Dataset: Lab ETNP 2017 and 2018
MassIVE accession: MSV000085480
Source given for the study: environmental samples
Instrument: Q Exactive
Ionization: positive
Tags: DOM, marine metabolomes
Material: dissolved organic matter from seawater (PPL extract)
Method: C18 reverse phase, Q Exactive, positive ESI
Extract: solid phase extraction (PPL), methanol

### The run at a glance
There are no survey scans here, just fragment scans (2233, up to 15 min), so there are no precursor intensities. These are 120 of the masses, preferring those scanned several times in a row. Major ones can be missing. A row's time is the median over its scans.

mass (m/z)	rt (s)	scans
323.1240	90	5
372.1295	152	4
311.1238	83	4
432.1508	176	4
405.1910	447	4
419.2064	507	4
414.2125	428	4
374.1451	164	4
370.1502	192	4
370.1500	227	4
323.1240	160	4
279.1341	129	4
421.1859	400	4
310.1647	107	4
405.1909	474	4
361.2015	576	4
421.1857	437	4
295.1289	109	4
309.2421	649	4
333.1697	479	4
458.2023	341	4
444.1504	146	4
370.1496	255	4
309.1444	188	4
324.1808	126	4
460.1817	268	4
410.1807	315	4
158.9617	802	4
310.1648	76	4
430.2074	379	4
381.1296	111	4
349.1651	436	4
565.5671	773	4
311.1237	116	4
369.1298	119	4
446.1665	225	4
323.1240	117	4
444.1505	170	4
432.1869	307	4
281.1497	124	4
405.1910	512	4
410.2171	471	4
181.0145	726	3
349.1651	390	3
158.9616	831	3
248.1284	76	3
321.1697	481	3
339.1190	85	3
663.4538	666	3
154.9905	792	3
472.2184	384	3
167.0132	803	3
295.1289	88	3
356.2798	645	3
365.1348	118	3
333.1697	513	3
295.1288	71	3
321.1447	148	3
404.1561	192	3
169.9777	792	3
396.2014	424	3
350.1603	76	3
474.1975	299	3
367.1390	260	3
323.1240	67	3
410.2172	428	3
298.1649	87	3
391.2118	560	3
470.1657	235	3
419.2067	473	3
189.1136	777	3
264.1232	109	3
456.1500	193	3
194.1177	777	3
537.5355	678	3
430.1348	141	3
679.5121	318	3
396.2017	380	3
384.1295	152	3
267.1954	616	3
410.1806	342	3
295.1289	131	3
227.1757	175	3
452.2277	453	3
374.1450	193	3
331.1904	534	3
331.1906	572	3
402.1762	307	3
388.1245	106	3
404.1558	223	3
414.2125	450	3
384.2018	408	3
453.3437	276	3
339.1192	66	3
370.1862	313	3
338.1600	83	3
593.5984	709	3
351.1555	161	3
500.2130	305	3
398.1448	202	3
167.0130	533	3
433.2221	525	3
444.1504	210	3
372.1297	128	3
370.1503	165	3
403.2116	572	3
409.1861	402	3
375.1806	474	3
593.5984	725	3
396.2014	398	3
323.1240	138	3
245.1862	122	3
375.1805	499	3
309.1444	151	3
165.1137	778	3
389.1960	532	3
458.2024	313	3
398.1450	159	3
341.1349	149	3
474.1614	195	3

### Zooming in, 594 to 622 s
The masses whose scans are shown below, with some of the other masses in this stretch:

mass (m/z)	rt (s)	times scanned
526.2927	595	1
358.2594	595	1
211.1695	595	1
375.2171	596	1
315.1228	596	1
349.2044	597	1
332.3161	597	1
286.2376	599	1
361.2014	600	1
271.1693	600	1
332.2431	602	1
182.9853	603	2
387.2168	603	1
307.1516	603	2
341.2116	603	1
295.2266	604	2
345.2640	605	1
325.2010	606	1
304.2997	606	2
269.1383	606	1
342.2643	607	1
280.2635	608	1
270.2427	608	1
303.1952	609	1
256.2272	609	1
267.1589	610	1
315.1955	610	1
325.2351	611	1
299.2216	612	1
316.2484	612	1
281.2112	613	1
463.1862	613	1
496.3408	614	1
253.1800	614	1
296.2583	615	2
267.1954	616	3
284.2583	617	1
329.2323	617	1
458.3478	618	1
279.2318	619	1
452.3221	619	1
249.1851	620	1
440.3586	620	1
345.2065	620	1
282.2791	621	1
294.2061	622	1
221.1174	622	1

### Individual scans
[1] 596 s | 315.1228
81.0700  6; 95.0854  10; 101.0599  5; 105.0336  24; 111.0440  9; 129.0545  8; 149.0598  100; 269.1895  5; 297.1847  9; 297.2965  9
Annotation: Likely Diethylene glycol dibenzoate, O=C(OCCOCCOC(=O)c1ccccc1)c1ccccc1 (C18H18O5, [M+H]+).
Peaks: 149.0598 C9H9O2+ (*CCOC(=O)c1ccccc1); 129.0545 C6H9O3+; 111.0440 C6H7O2+; 105.0336 C7H5O+ benzoyl; 101.0599 C5H9O2+; 95.0854 C7H11+; 81.0700 C6H9+
Chance of each structure for C18H18O5 [M+H]+: Diethylene glycol dibenzoate, O=C(OCCOCCOC(=O)c1ccccc1)c1ccccc1 (75%); other (25%)

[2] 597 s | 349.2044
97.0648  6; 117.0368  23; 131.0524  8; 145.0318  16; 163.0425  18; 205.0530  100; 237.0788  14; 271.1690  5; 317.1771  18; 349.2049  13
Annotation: Probably not a sample metabolite as such: calcium adduct ion, CaC17H31N3O2+.

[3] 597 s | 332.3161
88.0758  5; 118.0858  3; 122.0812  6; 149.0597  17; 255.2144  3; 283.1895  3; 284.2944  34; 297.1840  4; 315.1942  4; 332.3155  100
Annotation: Tentative composition C19H42NO3+.
Peaks: 332.3155 C19H42NO3+ (precursor); 284.2944 C18H38NO+ (loss of CH4O2); 122.0812 C4H12NO3+; 118.0858 C5H12NO2+; 88.0758 C4H10NO+
Chance of each structure for C19H42NO3 [M]+: CCCCCCCCCCCCCCC[N+](O)(CCO)CCO (in silico) (14%); other (86%)

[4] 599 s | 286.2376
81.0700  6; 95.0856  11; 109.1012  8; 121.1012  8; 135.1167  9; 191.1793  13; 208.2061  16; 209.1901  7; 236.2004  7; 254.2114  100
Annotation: Ion C16H32NO3+, likely [M+H]+ of C16H31NO3; structure open.
Peaks: 254.2114 C15H28NO2+ (loss of CH4O); 236.2004 C15H26NO+; 209.1901 C14H25O+ (loss of C2H7NO2); 208.2061 C14H26N+ (loss of C2H6O3); 191.1793 C14H23+; 135.1167 C10H15+; 121.1012 C9H13+; 109.1012 C8H13+; 95.0856 C7H11+; 81.0700 C6H9+

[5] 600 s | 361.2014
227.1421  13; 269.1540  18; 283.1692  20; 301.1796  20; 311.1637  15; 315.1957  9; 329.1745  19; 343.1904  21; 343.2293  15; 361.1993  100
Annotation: The ion is C21H29O5+.
Peaks: 361.1993 C21H29O5+ (precursor); 343.1904 C21H27O4+ (loss of H2O); 329.1745 C20H25O4+ (loss of CH4O); 315.1957 C20H27O3+ (loss of CH2O2); 311.1637 C20H23O3+; 301.1796 C19H25O3+ (loss of C2H4O2); 283.1692 C19H23O2+ (loss of C2H6O3); 269.1540 C18H21O2+ (loss of C3H8O3)

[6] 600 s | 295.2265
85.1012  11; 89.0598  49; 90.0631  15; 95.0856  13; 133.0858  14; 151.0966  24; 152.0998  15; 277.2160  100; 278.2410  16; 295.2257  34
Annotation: Ion C18H31O3+, likely [M+H]+ of C18H30O3; structure open.
Peaks: 295.2257 C18H31O3+ (precursor); 277.2160 C18H29O2+ (loss of H2O); 95.0856 C7H11+; 85.1012 C6H13+

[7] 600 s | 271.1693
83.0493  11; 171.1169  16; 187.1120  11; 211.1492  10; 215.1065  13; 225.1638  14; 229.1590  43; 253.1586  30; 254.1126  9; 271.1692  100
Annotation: The ion is C18H23O2+.
Peaks: 271.1692 C18H23O2+ (precursor); 253.1586 C18H21O+ (loss of H2O); 229.1590 C16H21O+ (loss of C2H2O); 225.1638 C17H21+ (loss of CH2O2); 215.1065 C14H15O2+ (loss of C4H8); 211.1492 C16H19+ (loss of C2H4O2); 187.1120 C13H15O+ (loss of C5H8O); 171.1169 C13H15+; 83.0493 C5H7O+

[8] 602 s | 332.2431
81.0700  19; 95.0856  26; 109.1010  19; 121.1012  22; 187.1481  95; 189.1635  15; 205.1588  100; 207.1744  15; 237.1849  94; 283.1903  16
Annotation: The ion is C17H34NO5+.
Peaks: 283.1903 C16H27O4+; 237.1849 C15H25O2+; 207.1744 C14H23O+; 205.1588 C14H21O+; 189.1635 C14H21+; 187.1481 C14H19+; 121.1012 C9H13+; 109.1010 C8H13+; 95.0856 C7H11+; 81.0700 C6H9+

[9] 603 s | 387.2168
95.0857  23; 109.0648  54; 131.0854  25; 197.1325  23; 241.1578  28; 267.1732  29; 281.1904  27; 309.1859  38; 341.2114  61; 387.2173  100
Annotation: The ion is C23H31O5+.
Peaks: 387.2173 C23H31O5+ (precursor); 341.2114 C22H29O3+ (loss of CH2O2); 309.1859 C21H25O2+ (loss of C2H6O3); 281.1904 C20H25O+; 241.1578 C17H21O+; 197.1325 C15H17+; 131.0854 C10H11+; 109.0648 C7H9O+; 95.0857 C7H11+

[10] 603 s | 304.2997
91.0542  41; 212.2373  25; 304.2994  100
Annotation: [M]+ of C21H38N: Benzododecinium, CCCCCCCCCCCC[N+](C)(C)Cc1ccccc1, or an isomer much like it. Class: Benzene and substituted derivatives.
Peaks: 304.2994 C21H38N+ (precursor); 212.2373 C14H30N+ (loss of C7H8); 91.0542 C7H7+

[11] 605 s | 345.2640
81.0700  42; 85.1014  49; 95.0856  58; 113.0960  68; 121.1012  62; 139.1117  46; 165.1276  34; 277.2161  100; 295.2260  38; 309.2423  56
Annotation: A weak lead: FA 18:1;O3 methyl ester, C19H36O5, [M+H]+.
Peaks: 309.2423 C19H33O3+ (loss of 2 H2O); 295.2260 C18H31O3+; 277.2161 C18H29O2+; 165.1276 C11H17O+; 139.1117 C9H15O+; 121.1012 C9H13+; 113.0960 C7H13O+; 95.0856 C7H11+; 85.1014 C6H13+; 81.0700 C6H9+

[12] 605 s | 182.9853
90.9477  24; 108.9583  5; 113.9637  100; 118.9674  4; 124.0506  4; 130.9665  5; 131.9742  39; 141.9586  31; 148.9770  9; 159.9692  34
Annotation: Probably not a sample metabolite as such: iron adduct ion, FeC5H7N2O2+.

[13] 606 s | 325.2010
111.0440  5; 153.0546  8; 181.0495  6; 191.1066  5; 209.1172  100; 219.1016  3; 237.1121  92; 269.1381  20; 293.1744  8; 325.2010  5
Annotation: Tentative composition C18H29O5+.
Peaks: 325.2010 C18H29O5+ (precursor); 293.1744 C17H25O4+ (loss of CH4O); 269.1381 C14H21O5+ (loss of C4H8); 237.1121 C13H17O4+ (loss of C5H12O); 209.1172 C12H17O3+; 191.1066 C12H15O2+; 181.0495 C9H9O4+; 153.0546 C8H9O3+; 111.0440 C6H7O2+

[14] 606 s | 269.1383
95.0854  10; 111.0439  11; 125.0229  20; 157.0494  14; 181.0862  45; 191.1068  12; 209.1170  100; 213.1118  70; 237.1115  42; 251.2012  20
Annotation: Ion C14H21O5+, likely [M+H]+ of C14H20O5; structure open.
Peaks: 237.1115 C13H17O4+ (loss of CH4O); 213.1118 C11H17O4+ (loss of C3H4O); 209.1170 C12H17O3+ (loss of C2H4O2); 191.1068 C12H15O2+ (loss of C2H6O3); 181.0862 C10H13O3+ (loss of C4H8O2); 157.0494 C7H9O4+; 125.0229 C6H5O3+; 111.0439 C6H7O2+; 95.0854 C7H11+

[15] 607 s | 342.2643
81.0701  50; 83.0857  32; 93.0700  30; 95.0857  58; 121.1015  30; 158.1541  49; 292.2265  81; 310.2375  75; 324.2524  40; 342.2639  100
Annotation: The ion is C19H36NO4+.
Peaks: 342.2639 C19H36NO4+ (precursor); 324.2524 C19H34NO3+ (loss of H2O); 310.2375 C18H32NO3+ (loss of CH4O); 292.2265 C18H30NO2+; 158.1541 C9H20NO+; 121.1015 C9H13+; 95.0857 C7H11+; 93.0700 C7H9+; 83.0857 C6H11+; 81.0701 C6H9+

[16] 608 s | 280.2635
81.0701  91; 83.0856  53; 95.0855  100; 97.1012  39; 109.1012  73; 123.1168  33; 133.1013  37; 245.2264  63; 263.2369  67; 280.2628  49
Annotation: Probably FA 18:2 amide, C18H33NO, as [M+H]+.
Peaks: 280.2628 C18H34NO+ (precursor); 263.2369 C18H31O+ (loss of NH3); 245.2264 C18H29+ (loss of H2O + NH3); 133.1013 C10H13+; 123.1168 C9H15+; 109.1012 C8H13+; 97.1012 C7H13+; 95.0855 C7H11+; 83.0856 C6H11+; 81.0701 C6H9+

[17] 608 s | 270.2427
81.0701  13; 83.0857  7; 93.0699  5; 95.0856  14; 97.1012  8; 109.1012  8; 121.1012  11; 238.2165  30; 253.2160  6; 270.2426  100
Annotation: Ion C16H32NO2+, likely [M+H]+ of C16H31NO2; structure open.
Peaks: 270.2426 C16H32NO2+ (precursor); 253.2160 C16H29O2+ (loss of NH3); 238.2165 C15H28NO+ (loss of CH4O); 121.1012 C9H13+; 109.1012 C8H13+; 97.1012 C7H13+; 95.0856 C7H11+; 93.0699 C7H9+; 83.0857 C6H11+; 81.0701 C6H9+
Chance of each structure for C16H31NO2 [M+H]+: COC(=O)CCCCCCCC=CCCCCCN (in silico) (11%); other (89%)

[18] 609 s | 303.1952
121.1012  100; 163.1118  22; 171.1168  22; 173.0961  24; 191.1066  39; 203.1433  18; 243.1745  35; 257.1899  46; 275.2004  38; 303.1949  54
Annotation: The ion is C19H27O3+.
Peaks: 303.1949 C19H27O3+ (precursor); 275.2004 C18H27O2+ (loss of CO); 257.1899 C18H25O+ (loss of CH2O2); 243.1745 C17H23O+ (loss of C2H4O2); 203.1433 C14H19O+; 191.1066 C12H15O2+; 173.0961 C12H13O+; 171.1168 C13H15+; 163.1118 C11H15O+; 121.1012 C9H13+

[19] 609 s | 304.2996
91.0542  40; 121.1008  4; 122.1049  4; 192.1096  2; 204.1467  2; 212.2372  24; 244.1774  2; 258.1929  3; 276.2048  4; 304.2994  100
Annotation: [M]+ of C21H38N: Benzododecinium, CCCCCCCCCCCC[N+](C)(C)Cc1ccccc1, or an isomer much like it. Class: Benzene and substituted derivatives.
Peaks: 304.2994 C21H38N+ (precursor); 212.2372 C14H30N+ (loss of C7H8); 121.1008 C9H13+; 91.0542 C7H7+

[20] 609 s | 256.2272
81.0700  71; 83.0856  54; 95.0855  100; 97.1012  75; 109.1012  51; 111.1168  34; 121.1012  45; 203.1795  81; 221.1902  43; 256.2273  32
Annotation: The ion is C15H30NO2+.
Peaks: 256.2273 C15H30NO2+ (precursor); 221.1902 C15H25O+ (loss of H2O + NH3); 203.1795 C15H23+ (loss of 2 H2O + NH3); 121.1012 C9H13+; 111.1168 C8H15+; 109.1012 C8H13+; 97.1012 C7H13+; 95.0855 C7H11+; 83.0856 C6H11+; 81.0700 C6H9+

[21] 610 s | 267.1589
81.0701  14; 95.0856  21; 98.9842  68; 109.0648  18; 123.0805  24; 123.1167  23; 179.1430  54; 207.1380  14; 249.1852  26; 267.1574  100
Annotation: Precursor loses C2H4O2 to 207.1380. By mass alone: 123.1167 C9H15+, 123.0805 C8H11O+, 109.0648 C7H9O+, 95.0856 C7H11+, 81.0701 C6H9+.

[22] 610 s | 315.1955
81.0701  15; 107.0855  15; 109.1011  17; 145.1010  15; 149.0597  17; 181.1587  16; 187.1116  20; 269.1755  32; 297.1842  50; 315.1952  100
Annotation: The ion is C20H27O3+.
Peaks: 315.1952 C20H27O3+ (precursor); 297.1842 C20H25O2+ (loss of H2O); 187.1116 C13H15O+; 181.1587 C12H21O+; 149.0597 C9H9O2+; 145.1010 C11H13+; 109.1011 C8H13+; 107.0855 C8H11+; 81.0701 C6H9+

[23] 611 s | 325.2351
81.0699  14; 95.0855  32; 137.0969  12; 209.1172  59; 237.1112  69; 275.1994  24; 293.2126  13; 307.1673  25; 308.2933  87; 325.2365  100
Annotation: Tentative composition C17H34NaO4+. This ion alone may not settle the call.

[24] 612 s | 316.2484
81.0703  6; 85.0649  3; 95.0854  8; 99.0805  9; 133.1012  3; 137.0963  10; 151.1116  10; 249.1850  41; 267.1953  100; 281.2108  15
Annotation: The ion is C17H34NO4+.
Peaks: 281.2108 C17H29O3+ (loss of H2O + NH3); 267.1953 C16H27O3+; 249.1850 C16H25O2+; 151.1116 C10H15O+; 137.0963 C9H13O+; 99.0805 C6H11O+; 95.0854 C7H11+; 81.0703 C6H9+

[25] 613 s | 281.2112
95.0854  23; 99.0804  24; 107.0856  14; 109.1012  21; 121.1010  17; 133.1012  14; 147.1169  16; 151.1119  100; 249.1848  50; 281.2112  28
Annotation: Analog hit: Methyl jasmonate | CCC=CCC1C(=O)CCC1CC(=O)OC | [M+H]+ | delta +56.0626 | +C4H8. So [M+H]+ of C17H28O3. The formula is firmer than the structure.
Peaks: 281.2112 C17H29O3+ (precursor); 249.1848 C16H25O2+ (loss of CH4O); 151.1119 C10H15O+; 147.1169 C11H15+; 133.1012 C10H13+; 121.1010 C9H13+; 109.1012 C8H13+; 107.0856 C8H11+; 95.0854 C7H11+

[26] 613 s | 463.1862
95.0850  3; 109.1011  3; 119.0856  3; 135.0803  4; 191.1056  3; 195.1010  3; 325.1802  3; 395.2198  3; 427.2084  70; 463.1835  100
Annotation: Precursor loses HCl to 427.2084. By mass alone: 135.0803 C9H11O+.

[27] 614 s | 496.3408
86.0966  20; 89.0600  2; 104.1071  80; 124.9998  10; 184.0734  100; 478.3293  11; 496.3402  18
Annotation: Lipid: LPC 16:0 (C24H50NO7P, [M+H]+).
Peaks: 496.3402 C24H51NO7P+ (precursor); 478.3293 C24H49NO6P+ (loss of H2O); 184.0734 C5H15NO4P+; 124.9998 C2H6O4P+; 104.1071 C5H14NO+; 86.0966 C5H12N+

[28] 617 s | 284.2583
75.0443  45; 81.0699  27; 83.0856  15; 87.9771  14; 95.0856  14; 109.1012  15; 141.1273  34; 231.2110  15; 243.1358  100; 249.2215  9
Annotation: The ion is C17H34NO2+. A better scan would help confirm this.
Peaks: 249.2215 C17H29O+ (loss of H2O + NH3); 231.2110 C17H27+ (loss of 2 H2O + NH3); 141.1273 C9H17O+; 109.1012 C8H13+; 95.0856 C7H11+; 83.0856 C6H11+; 81.0699 C6H9+; 75.0443 C3H7O2+

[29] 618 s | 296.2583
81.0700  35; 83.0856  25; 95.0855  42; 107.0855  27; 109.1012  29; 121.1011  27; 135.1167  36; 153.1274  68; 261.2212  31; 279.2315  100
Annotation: The ion is C18H34NO2+.
Peaks: 279.2315 C18H31O2+ (loss of NH3); 261.2212 C18H29O+ (loss of H2O + NH3); 153.1274 C10H17O+; 135.1167 C10H15+; 121.1011 C9H13+; 109.1012 C8H13+; 107.0855 C8H11+; 95.0855 C7H11+; 83.0856 C6H11+; 81.0700 C6H9+

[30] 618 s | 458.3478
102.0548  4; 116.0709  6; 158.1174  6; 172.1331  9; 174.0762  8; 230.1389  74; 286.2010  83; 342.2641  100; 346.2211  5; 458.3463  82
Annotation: Precursor ion composition C25H48NO6+; no structure assigned.
Peaks: 458.3463 C25H48NO6+ (precursor); 342.2641 C19H36NO4+; 286.2010 C15H28NO4+; 230.1389 C11H20NO4+; 174.0762 C7H12NO4+; 172.1331 C9H18NO2+; 158.1174 C8H16NO2+; 116.0709 C5H10NO2+; 102.0548 C4H8NO2+

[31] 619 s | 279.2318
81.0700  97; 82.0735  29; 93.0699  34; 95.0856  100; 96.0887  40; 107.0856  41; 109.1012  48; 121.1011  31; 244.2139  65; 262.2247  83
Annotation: The ion is C18H31O2+.
Peaks: 121.1011 C9H13+; 109.1012 C8H13+; 107.0856 C8H11+; 95.0856 C7H11+; 93.0699 C7H9+; 81.0700 C6H9+

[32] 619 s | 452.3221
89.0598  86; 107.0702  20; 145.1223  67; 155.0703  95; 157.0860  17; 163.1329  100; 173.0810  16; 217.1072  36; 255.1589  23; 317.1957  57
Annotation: Likely Bis[2-(2-butoxyethoxy)ethyl] hexandioate, CCCCOCCOCCOC(=O)CCCCC(=O)OCCOCCOCCCC (C22H42O8, [M+NH4]+).
Peaks: 217.1072 C10H17O5+; 173.0810 C8H13O4+; 163.1329 C8H19O3+ (*OCCOCCOCCCC); 157.0860 C8H13O3+; 155.0703 C8H11O3+; 145.1223 C8H17O2+ (*CCOCCOCCCC); 107.0702 C4H11O3+; 89.0598 C4H9O2+
Chance of each structure for C22H42O8 [M+NH4]+: Bis[2-(2-butoxyethoxy)ethyl] hexandioate, CCCCOCCOCCOC(=O)CCCCC(=O)OCCOCCOCCCC (71%); bis[2-(2-butoxyethoxy)ethyl] 2-propylpropanedioate, CCCCOCCOCCOC(=O)C(CCC)C(=O)OCCOCCOCCCC (3%); other (26%)

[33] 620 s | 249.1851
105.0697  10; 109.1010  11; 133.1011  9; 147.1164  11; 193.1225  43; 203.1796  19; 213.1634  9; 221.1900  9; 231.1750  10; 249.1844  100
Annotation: Ion C16H25O2+, likely [M+H]+ of C16H24O2; structure open.
Peaks: 249.1844 C16H25O2+ (precursor); 231.1750 C16H23O+ (loss of H2O); 221.1900 C15H25O+ (loss of CO); 213.1634 C16H21+ (loss of 2 H2O); 203.1796 C15H23+ (loss of CH2O2); 193.1225 C12H17O2+ (loss of C4H8); 147.1164 C11H15+; 133.1011 C10H13+; 109.1010 C8H13+; 105.0697 C8H9+

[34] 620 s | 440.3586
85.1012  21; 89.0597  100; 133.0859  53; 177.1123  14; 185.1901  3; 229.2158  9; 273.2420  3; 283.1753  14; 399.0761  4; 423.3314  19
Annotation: Ion C22H50NO7+, likely [M+NH4]+ of C22H46O7; structure open. Class: Organooxygen compounds.
Peaks: 423.3314 C22H47O7+ (loss of NH3); 283.1753 C12H27O7+; 229.2158 C14H29O2+; 177.1123 C8H17O4+; 133.0859 C6H13O3+; 89.0597 C4H9O2+; 85.1012 C6H13+
Chance of each structure for C22H46O7 [M+NH4]+: CCCCCCCCCCOCCOCCOCCOCCOCCOCCO (45%); CC(C)CCCCCCCOCCOCCOCCOCCOCCOCCO (6%); other (49%)

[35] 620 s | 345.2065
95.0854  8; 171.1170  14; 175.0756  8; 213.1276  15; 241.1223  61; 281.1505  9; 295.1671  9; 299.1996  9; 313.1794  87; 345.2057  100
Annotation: The ion is C21H29O4+.
Peaks: 345.2057 C21H29O4+ (precursor); 313.1794 C20H25O3+ (loss of CH4O); 299.1996 C20H27O2+ (loss of CH2O2); 241.1223 C16H17O2+; 213.1276 C15H17O+; 175.0756 C11H11O2+; 171.1170 C13H15+; 95.0854 C7H11+

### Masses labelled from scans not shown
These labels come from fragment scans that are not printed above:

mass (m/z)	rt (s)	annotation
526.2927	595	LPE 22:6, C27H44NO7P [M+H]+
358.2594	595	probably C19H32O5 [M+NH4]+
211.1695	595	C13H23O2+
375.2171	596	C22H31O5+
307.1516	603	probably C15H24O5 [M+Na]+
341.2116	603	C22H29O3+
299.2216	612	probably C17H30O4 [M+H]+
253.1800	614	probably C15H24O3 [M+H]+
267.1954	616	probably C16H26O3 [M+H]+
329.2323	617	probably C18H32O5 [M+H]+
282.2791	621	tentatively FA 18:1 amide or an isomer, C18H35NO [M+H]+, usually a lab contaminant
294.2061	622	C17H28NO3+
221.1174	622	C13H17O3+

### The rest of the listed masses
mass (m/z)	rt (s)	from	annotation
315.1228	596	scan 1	likely Diethylene glycol dibenzoate, C18H18O5 [M+H]+, usually a lab contaminant
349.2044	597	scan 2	probably a calcium adduct ion
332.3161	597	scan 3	tentatively C19H42NO3+
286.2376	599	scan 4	probably C16H31NO3 [M+H]+
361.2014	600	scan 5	C21H29O5+
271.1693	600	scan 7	C18H23O2+
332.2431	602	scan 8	C17H34NO5+
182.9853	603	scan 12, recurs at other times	probably an iron adduct ion (perhaps background, or a peak's tail)
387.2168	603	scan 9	C23H31O5+
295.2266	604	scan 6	probably C18H30O3 [M+H]+
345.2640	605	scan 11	tentatively FA 18:1;O3 methyl ester, C19H36O5 [M+H]+
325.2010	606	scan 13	tentatively C18H29O5+
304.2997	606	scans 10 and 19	Benzododecinium or an isomer, C21H38N [M]+, usually a lab contaminant
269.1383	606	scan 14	probably C14H20O5 [M+H]+
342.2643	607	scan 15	C19H36NO4+
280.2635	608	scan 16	likely FA 18:2 amide, C18H33NO [M+H]+
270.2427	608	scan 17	probably C16H31NO2 [M+H]+
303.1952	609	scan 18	C19H27O3+
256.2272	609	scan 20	C15H30NO2+
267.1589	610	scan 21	unlabelled
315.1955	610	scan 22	C20H27O3+
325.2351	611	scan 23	tentatively C17H34NaO4+
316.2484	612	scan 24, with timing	probably [M+NH4]+ of the molecule that gives 299.2216 (C17H30O4)
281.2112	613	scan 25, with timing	probably [M+H-H2O]+ of the molecule that gives 299.2216 (C17H30O4)
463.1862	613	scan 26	unlabelled
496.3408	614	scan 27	LPC 16:0, C24H50NO7P [M+H]+
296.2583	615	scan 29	C18H34NO2+
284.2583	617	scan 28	probably C17H34NO2+
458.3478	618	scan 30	C25H48NO6+
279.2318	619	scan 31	C18H31O2+
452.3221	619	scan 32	likely Bis[2-(2-butoxyethoxy)ethyl] hexandioate, C22H42O8 [M+NH4]+, usually a lab contaminant
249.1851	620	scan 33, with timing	probably [M+H-H2O]+ of the molecule that gives 267.1954 (C16H26O3)
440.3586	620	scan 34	probably C22H46O7 [M+NH4]+
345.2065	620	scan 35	C21H29O4+

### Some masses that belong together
- At 612 s, 3 masses probably come from one molecule, C17H30O4: 299.2216 [M+H]+, 316.2484 [M+NH4]+ and 281.2112 [M+H-H2O]+.
- At 616 s, 2 masses probably come from one molecule, C16H26O3: 267.1954 [M+H]+ and 249.1851 [M+H-H2O]+.